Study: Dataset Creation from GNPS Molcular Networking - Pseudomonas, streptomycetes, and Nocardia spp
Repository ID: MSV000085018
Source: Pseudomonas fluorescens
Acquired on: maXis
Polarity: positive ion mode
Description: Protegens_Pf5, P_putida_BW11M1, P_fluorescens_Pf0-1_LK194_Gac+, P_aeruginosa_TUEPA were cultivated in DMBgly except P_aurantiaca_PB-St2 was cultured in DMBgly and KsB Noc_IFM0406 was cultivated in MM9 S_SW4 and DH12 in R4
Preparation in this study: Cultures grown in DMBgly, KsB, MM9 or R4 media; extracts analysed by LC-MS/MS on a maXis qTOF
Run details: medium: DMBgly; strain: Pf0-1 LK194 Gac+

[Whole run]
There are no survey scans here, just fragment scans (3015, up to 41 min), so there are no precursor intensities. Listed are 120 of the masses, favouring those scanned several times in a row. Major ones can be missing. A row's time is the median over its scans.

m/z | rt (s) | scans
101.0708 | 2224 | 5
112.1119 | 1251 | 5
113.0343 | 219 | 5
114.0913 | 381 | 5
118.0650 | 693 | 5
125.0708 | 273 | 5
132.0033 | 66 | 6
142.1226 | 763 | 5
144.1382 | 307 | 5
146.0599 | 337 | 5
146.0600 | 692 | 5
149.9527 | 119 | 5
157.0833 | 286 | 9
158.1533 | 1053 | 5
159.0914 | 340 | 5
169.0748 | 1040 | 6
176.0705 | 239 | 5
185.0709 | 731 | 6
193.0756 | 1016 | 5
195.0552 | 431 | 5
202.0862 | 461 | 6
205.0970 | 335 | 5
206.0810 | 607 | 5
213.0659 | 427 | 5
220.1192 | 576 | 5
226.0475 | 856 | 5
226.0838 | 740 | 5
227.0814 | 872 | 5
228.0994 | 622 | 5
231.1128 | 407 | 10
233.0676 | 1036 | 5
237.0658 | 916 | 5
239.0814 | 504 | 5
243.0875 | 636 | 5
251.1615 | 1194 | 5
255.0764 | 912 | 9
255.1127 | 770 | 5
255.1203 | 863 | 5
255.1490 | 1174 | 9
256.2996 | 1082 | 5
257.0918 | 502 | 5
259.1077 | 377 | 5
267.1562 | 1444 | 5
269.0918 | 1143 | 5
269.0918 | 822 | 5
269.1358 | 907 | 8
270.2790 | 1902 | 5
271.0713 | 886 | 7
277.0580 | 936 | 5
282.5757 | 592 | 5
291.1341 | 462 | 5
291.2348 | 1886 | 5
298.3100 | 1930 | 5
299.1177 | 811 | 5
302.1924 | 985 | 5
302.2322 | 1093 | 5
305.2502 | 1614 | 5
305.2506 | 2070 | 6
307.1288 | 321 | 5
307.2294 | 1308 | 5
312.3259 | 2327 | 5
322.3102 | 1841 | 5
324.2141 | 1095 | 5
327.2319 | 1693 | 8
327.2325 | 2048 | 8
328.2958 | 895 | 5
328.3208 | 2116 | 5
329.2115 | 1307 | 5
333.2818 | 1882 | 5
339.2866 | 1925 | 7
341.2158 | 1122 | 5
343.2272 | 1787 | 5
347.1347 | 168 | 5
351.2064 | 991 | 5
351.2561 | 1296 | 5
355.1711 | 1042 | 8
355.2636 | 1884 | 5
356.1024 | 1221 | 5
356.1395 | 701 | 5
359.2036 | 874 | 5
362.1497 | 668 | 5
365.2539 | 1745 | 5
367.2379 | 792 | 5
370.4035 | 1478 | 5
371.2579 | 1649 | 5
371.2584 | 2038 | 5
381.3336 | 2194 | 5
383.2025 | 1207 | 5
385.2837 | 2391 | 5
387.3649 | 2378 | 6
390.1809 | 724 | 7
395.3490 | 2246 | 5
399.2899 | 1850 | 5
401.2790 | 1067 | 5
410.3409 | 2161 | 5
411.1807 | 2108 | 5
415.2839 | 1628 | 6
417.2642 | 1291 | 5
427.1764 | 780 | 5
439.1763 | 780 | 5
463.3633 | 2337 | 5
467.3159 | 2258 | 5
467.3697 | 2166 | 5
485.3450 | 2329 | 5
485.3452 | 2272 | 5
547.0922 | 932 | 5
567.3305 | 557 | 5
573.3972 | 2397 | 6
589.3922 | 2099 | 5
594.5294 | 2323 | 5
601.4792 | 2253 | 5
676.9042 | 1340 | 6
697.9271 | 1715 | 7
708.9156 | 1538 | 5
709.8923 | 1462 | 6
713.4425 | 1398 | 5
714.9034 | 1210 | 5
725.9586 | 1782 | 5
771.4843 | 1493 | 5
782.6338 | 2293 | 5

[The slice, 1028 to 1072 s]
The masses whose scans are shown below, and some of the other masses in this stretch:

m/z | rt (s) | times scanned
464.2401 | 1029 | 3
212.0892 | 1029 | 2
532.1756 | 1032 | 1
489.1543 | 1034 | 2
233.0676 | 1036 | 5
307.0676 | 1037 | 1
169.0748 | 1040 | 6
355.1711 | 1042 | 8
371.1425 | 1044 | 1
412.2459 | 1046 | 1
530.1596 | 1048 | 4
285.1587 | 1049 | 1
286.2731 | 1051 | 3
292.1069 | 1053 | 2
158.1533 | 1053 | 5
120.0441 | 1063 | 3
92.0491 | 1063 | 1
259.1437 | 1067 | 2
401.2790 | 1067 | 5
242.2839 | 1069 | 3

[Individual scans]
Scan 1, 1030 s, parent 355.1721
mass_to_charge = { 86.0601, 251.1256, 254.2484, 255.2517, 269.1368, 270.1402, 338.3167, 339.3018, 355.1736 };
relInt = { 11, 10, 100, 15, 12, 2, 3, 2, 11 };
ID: Composition C16H28NaO7+; not identified further. A better scan would help confirm this. Some main peaks are unassigned, so the spectrum may be mixed.

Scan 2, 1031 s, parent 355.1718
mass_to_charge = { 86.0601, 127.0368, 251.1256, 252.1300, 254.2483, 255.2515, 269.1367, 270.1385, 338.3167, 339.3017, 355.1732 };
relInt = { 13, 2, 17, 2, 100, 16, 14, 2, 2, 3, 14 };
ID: Composition C16H28NaO7+; not identified further. A better scan would help confirm this. Some main peaks are unassigned, so the spectrum may be mixed.

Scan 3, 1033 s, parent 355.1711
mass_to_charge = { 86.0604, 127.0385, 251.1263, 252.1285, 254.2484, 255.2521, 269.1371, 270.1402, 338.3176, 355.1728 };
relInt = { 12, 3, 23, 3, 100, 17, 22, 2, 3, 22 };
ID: Composition C16H28NaO7+; not identified further. A better scan would help confirm this. Some main peaks are unassigned, so the spectrum may be mixed.

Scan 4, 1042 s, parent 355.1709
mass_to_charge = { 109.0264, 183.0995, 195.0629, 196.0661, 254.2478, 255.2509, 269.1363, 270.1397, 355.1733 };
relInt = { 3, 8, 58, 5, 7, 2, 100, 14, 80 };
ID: C16H28NaO7+; most likely C16H28O7 as [M+Na]+. No structure assigned.
Annotated peaks: m/z 183.0995 C8H16NaO3+ | m/z 195.0629 C8H12NaO4+ | m/z 269.1363 C12H22NaO5+ | m/z 355.1733 C16H28NaO7+ precursor
Chance of each structure for C16H28O7 [M+Na]+: CCCCCC(O)CC(=O)OC(C)CC(=O)OC(C)CC(=O)O (in silico), p=0.13 | other, p=0.87

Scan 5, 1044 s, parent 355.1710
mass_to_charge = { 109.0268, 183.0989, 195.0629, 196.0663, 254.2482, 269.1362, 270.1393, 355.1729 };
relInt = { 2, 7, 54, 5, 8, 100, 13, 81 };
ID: C16H28NaO7+; most likely C16H28O7 as [M+Na]+. No structure assigned.
Annotated peaks: m/z 183.0989 C8H16NaO3+ | m/z 195.0629 C8H12NaO4+ | m/z 269.1362 C12H22NaO5+ | m/z 355.1729 C16H28NaO7+ precursor
Chance of each structure for C16H28O7 [M+Na]+: CCCCCC(O)CC(=O)OC(C)CC(=O)OC(C)CC(=O)O (in silico), p=0.13 | other, p=0.87

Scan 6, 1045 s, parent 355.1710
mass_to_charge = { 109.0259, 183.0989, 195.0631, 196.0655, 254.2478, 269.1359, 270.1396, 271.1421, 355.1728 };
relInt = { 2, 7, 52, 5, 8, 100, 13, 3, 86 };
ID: C16H28NaO7+; most likely C16H28O7 as [M+Na]+. No structure assigned.
Annotated peaks: m/z 183.0989 C8H16NaO3+ | m/z 195.0631 C8H12NaO4+ | m/z 269.1359 C12H22NaO5+ | m/z 355.1728 C16H28NaO7+ precursor
Chance of each structure for C16H28O7 [M+Na]+: CCCCCC(O)CC(=O)OC(C)CC(=O)OC(C)CC(=O)O (in silico), p=0.13 | other, p=0.87

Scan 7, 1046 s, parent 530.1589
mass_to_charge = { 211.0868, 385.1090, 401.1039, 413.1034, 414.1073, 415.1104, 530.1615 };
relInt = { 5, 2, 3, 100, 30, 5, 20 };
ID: Tentative formulas, best first: C25H28N3O8S+ 0.21. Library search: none.

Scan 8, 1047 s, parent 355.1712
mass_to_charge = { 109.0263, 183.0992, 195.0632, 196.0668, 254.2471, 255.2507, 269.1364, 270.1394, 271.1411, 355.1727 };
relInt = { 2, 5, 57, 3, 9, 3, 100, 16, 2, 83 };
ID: C16H28NaO7+; most likely C16H28O7 as [M+Na]+. No structure assigned.
Annotated peaks: m/z 183.0992 C8H16NaO3+ | m/z 195.0632 C8H12NaO4+ | m/z 269.1364 C12H22NaO5+ | m/z 355.1727 C16H28NaO7+ precursor
Chance of each structure for C16H28O7 [M+Na]+: CCCCCC(O)CC(=O)OC(C)CC(=O)OC(C)CC(=O)O (in silico), p=0.13 | other, p=0.87

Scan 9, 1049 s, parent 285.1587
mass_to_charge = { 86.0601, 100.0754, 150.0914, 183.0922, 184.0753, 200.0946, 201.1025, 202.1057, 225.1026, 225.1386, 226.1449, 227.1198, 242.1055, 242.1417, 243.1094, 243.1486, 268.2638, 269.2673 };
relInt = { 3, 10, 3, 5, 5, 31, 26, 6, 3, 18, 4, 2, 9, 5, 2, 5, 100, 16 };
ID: Composition C17H21N2O2+; not identified further. A better scan would help confirm this. Some main peaks are unassigned, so the spectrum may be mixed.

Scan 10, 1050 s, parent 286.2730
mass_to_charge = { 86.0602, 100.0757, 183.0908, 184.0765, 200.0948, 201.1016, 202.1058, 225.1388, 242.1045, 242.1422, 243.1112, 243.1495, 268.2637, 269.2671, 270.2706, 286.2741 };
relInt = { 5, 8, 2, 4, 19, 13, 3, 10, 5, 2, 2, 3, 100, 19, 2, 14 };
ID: C17H36NO2+; most likely C17H35NO2 as [M+H]+. No structure assigned. A better scan would help confirm this.
Annotated peaks: m/z 86.0602 C4H8NO+ | m/z 100.0757 C5H10NO+ | m/z 268.2637 C17H34NO+

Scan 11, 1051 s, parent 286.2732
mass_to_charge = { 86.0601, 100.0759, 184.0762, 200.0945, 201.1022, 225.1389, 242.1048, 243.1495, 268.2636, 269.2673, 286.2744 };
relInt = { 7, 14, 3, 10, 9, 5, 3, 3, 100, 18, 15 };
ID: Ion formula probably C17H36NO2+. The call may need more than this one scan.
Annotated peaks: m/z 86.0601 C4H8NO+ | m/z 100.0759 C5H10NO+ | m/z 268.2636 C17H34NO+

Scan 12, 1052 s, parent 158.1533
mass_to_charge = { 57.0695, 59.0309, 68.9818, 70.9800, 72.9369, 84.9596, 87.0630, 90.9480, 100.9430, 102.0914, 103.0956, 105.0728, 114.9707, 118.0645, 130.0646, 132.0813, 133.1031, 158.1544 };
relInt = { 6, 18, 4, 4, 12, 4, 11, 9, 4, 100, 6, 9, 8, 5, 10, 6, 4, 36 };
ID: Composition C9H20NO+; not identified further. A better scan would help confirm this.
Annotated peaks: m/z 57.0695 C4H9+ | m/z 102.0914 C5H12NO+ | m/z 158.1544 C9H20NO+ precursor

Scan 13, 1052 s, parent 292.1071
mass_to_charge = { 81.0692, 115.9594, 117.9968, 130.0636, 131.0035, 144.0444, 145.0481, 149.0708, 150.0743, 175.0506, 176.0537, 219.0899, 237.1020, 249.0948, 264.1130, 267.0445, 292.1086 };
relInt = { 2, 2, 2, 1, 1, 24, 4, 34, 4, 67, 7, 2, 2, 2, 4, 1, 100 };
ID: C17H14N3O2+; most likely C17H13N3O2 as [M+H]+. No structure assigned.
Annotated peaks: m/z 144.0444 C9H6NO+ | m/z 149.0708 C8H9N2O+ | m/z 175.0506 C9H7N2O2+ | m/z 264.1130 C16H14N3O+ | m/z 292.1086 C17H14N3O2+ precursor

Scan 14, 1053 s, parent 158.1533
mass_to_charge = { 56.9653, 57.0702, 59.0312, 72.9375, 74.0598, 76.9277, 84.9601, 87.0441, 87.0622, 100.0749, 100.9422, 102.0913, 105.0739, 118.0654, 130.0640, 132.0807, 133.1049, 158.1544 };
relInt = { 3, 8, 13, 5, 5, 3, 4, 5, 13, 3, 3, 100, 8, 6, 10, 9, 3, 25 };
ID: Composition C9H20NO+; not identified further. A better scan would help confirm this.
Annotated peaks: m/z 57.0702 C4H9+ | m/z 74.0598 C3H8NO+ | m/z 102.0913 C5H12NO+ | m/z 158.1544 C9H20NO+ precursor

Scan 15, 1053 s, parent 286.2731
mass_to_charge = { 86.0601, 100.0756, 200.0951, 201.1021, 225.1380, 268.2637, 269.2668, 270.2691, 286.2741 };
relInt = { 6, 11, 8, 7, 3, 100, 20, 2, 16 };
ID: C17H36NO2+; most likely C17H35NO2 as [M+H]+. No structure assigned.
Annotated peaks: m/z 86.0601 C4H8NO+ | m/z 100.0756 C5H10NO+ | m/z 268.2637 C17H34NO+ | m/z 286.2741 C17H36NO2+ precursor

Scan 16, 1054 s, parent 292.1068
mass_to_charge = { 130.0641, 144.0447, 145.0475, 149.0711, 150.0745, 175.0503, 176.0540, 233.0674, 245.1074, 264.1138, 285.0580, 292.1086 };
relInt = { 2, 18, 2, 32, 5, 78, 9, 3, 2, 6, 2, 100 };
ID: C17H14N3O2+; most likely C17H13N3O2 as [M+H]+. No structure assigned.
Annotated peaks: m/z 144.0447 C9H6NO+ | m/z 149.0711 C8H9N2O+ | m/z 175.0503 C9H7N2O2+ | m/z 264.1138 C16H14N3O+ | m/z 292.1086 C17H14N3O2+ precursor

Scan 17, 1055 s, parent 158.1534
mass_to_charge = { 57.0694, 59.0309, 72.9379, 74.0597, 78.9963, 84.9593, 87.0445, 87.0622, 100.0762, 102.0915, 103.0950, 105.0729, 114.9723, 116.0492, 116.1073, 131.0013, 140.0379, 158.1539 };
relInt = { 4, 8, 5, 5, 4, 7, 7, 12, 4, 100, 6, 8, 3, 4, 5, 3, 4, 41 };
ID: C9H20NO+; most likely C9H19NO as [M+H]+. No structure assigned.
Annotated peaks: m/z 74.0597 C3H8NO+ | m/z 100.0762 C5H10NO+ | m/z 102.0915 C5H12NO+ | m/z 116.1073 C6H14NO+ | m/z 158.1539 C9H20NO+ precursor

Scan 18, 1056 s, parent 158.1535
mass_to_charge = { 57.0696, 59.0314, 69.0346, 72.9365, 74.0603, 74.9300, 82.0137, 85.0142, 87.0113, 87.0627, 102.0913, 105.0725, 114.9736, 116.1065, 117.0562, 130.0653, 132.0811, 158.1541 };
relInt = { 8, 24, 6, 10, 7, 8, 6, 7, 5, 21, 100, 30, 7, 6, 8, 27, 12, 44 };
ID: Composition C9H20NO+; not identified further.

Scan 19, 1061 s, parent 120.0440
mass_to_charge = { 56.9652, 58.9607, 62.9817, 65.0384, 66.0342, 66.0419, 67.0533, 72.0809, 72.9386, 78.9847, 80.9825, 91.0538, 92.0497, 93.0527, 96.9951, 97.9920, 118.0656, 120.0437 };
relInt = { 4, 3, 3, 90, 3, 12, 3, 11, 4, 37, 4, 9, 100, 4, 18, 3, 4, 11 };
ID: Composition C7H6NO+; not identified further.
Annotated peaks: m/z 65.0384 C5H5+ | m/z 92.0497 C6H6N+ | m/z 120.0437 C7H6NO+ precursor

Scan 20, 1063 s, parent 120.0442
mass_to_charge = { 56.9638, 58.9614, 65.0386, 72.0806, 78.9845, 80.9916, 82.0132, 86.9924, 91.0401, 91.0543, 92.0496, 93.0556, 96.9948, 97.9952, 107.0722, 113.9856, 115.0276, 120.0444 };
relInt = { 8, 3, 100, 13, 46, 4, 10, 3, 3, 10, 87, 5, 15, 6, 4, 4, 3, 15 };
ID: Composition C7H6NO+; not identified further.
Annotated peaks: m/z 65.0386 C5H5+ | m/z 92.0496 C6H6N+ | m/z 120.0444 C7H6NO+ precursor

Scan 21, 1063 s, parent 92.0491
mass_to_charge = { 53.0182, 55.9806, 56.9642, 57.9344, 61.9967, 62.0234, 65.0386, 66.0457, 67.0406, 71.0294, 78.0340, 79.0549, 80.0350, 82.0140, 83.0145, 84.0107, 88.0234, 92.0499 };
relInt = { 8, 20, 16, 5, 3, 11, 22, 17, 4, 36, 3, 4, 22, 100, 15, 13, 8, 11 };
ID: Composition C6H6N+; not identified further. May be an in-source fragment. Some main peaks are unassigned, so the spectrum may be mixed.

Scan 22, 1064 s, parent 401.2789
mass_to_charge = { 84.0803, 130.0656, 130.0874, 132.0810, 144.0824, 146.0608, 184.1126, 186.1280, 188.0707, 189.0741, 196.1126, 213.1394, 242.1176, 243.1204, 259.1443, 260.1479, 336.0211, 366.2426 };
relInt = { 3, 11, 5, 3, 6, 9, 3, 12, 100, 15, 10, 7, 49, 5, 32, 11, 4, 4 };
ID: C24H37N2O3+; most likely C24H36N2O3 as [M+H]+. No structure assigned.
Annotated peaks: m/z 130.0656 C9H8N+ | m/z 130.0874 C6H12NO2+ | m/z 146.0608 C9H8NO+ | m/z 186.1280 C13H16N+ | m/z 188.0707 C11H10NO2+ | m/z 196.1126 C14H14N+ | m/z 213.1394 C14H17N2+ | m/z 242.1176 C15H16NO2+ | m/z 259.1443 C15H19N2O2+ | m/z 366.2426 C24H32NO2+

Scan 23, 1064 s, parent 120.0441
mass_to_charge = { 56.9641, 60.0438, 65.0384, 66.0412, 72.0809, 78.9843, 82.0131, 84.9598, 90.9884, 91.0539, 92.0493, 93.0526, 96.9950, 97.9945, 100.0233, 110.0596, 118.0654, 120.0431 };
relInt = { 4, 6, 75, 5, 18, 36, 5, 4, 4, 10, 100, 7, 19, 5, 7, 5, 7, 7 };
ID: Composition C7H6NO+; not identified further.
Annotated peaks: m/z 65.0384 C5H5+ | m/z 92.0493 C6H6N+

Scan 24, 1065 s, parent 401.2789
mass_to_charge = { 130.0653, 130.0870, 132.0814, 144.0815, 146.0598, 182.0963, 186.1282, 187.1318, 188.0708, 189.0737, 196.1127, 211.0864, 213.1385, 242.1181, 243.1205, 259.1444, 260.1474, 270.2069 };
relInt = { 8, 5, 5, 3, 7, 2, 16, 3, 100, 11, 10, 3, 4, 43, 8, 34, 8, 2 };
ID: C24H37N2O3+; most likely C24H36N2O3 as [M+H]+. No structure assigned.
Annotated peaks: m/z 130.0653 C9H8N+ | m/z 130.0870 C6H12NO2+ | m/z 132.0814 C9H10N+ | m/z 146.0598 C9H8NO+ | m/z 186.1282 C13H16N+ | m/z 188.0708 C11H10NO2+ | m/z 196.1127 C14H14N+ | m/z 242.1181 C15H16NO2+ | m/z 259.1444 C15H19N2O2+

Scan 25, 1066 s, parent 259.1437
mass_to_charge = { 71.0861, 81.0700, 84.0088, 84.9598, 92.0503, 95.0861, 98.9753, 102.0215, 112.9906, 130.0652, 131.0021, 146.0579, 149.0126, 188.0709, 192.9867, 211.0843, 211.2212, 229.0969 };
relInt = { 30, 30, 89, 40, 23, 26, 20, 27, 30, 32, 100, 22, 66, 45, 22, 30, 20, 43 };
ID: Low-mass fragments fit 130.0652 C9H8N+, 95.0861 C7H11+, 92.0503 C6H6N+, 84.0088 C3H2NO2+, 81.0700 C6H9+, 71.0861 C5H11+. Often a marker: 130.0652 (indole methylene); isomers are possible. Formula: undetermined. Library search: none.

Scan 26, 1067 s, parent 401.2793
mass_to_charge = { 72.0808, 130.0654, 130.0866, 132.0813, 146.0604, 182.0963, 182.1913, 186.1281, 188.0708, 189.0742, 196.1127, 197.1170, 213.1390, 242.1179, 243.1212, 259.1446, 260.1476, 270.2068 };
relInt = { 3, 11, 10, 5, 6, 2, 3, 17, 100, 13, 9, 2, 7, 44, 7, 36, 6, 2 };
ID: C24H37N2O3+; most likely C24H36N2O3 as [M+H]+. No structure assigned.
Annotated peaks: m/z 130.0654 C9H8N+ | m/z 130.0866 C6H12NO2+ | m/z 132.0813 C9H10N+ | m/z 146.0604 C9H8NO+ | m/z 186.1281 C13H16N+ | m/z 188.0708 C11H10NO2+ | m/z 196.1127 C14H14N+ | m/z 213.1390 C14H17N2+ | m/z 242.1179 C15H16NO2+ | m/z 259.1446 C15H19N2O2+

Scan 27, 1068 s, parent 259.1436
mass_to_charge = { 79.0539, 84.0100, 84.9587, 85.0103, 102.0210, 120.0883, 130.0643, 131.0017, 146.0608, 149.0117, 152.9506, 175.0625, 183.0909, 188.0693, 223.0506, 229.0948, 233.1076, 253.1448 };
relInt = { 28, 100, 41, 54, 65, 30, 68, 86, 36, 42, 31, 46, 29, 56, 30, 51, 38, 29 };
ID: Ion formula probably C15H19N2O2+. Some main peaks are unassigned, so the spectrum may be mixed.

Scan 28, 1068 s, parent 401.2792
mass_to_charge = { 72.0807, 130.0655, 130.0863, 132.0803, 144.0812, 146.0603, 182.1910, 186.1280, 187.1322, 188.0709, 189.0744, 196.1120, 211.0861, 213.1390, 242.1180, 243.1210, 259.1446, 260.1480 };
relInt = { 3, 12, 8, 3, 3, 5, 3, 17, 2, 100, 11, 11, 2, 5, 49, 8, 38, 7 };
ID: C24H37N2O3+; most likely C24H36N2O3 as [M+H]+. No structure assigned.
Annotated peaks: m/z 130.0655 C9H8N+ | m/z 130.0863 C6H12NO2+ | m/z 146.0603 C9H8NO+ | m/z 186.1280 C13H16N+ | m/z 188.0709 C11H10NO2+ | m/z 196.1120 C14H14N+ | m/z 213.1390 C14H17N2+ | m/z 242.1180 C15H16NO2+ | m/z 259.1446 C15H19N2O2+

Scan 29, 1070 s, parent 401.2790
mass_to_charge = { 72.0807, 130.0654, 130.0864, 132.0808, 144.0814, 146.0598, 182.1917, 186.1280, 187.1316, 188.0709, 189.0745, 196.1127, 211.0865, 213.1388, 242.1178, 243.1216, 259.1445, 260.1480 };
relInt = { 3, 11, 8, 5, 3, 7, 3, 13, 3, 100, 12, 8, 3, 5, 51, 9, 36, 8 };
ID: C24H37N2O3+; most likely C24H36N2O3 as [M+H]+. No structure assigned.
Annotated peaks: m/z 130.0654 C9H8N+ | m/z 130.0864 C6H12NO2+ | m/z 132.0808 C9H10N+ | m/z 146.0598 C9H8NO+ | m/z 186.1280 C13H16N+ | m/z 188.0709 C11H10NO2+ | m/z 196.1127 C14H14N+ | m/z 213.1388 C14H17N2+ | m/z 242.1178 C15H16NO2+ | m/z 259.1445 C15H19N2O2+

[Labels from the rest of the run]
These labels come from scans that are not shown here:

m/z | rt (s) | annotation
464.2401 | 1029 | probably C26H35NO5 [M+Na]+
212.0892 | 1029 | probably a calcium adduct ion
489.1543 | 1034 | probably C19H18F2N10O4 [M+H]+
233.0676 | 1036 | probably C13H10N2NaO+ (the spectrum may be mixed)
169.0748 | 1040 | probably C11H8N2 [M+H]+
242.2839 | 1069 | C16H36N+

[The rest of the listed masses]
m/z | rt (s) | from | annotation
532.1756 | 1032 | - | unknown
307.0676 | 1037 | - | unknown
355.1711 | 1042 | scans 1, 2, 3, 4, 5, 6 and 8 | probably C16H28O7 [M+Na]+
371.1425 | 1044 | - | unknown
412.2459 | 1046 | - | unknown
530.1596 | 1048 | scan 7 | unknown
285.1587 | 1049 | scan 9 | probably C17H21N2O2+ (the spectrum may be mixed)
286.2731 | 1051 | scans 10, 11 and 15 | probably C17H35NO2 [M+H]+
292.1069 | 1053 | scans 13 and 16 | probably C17H13N3O2 [M+H]+
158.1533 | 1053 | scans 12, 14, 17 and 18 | probably C9H19NO [M+H]+
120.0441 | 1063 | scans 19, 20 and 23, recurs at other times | C7H6NO+ (perhaps background, or a peak's tail)
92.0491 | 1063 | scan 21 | probably C6H6N+ (the spectrum may be mixed)
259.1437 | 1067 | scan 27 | tentatively C15H19N2O2+ (the spectrum may be mixed)
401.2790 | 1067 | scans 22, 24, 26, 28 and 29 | probably C24H36N2O3 [M+H]+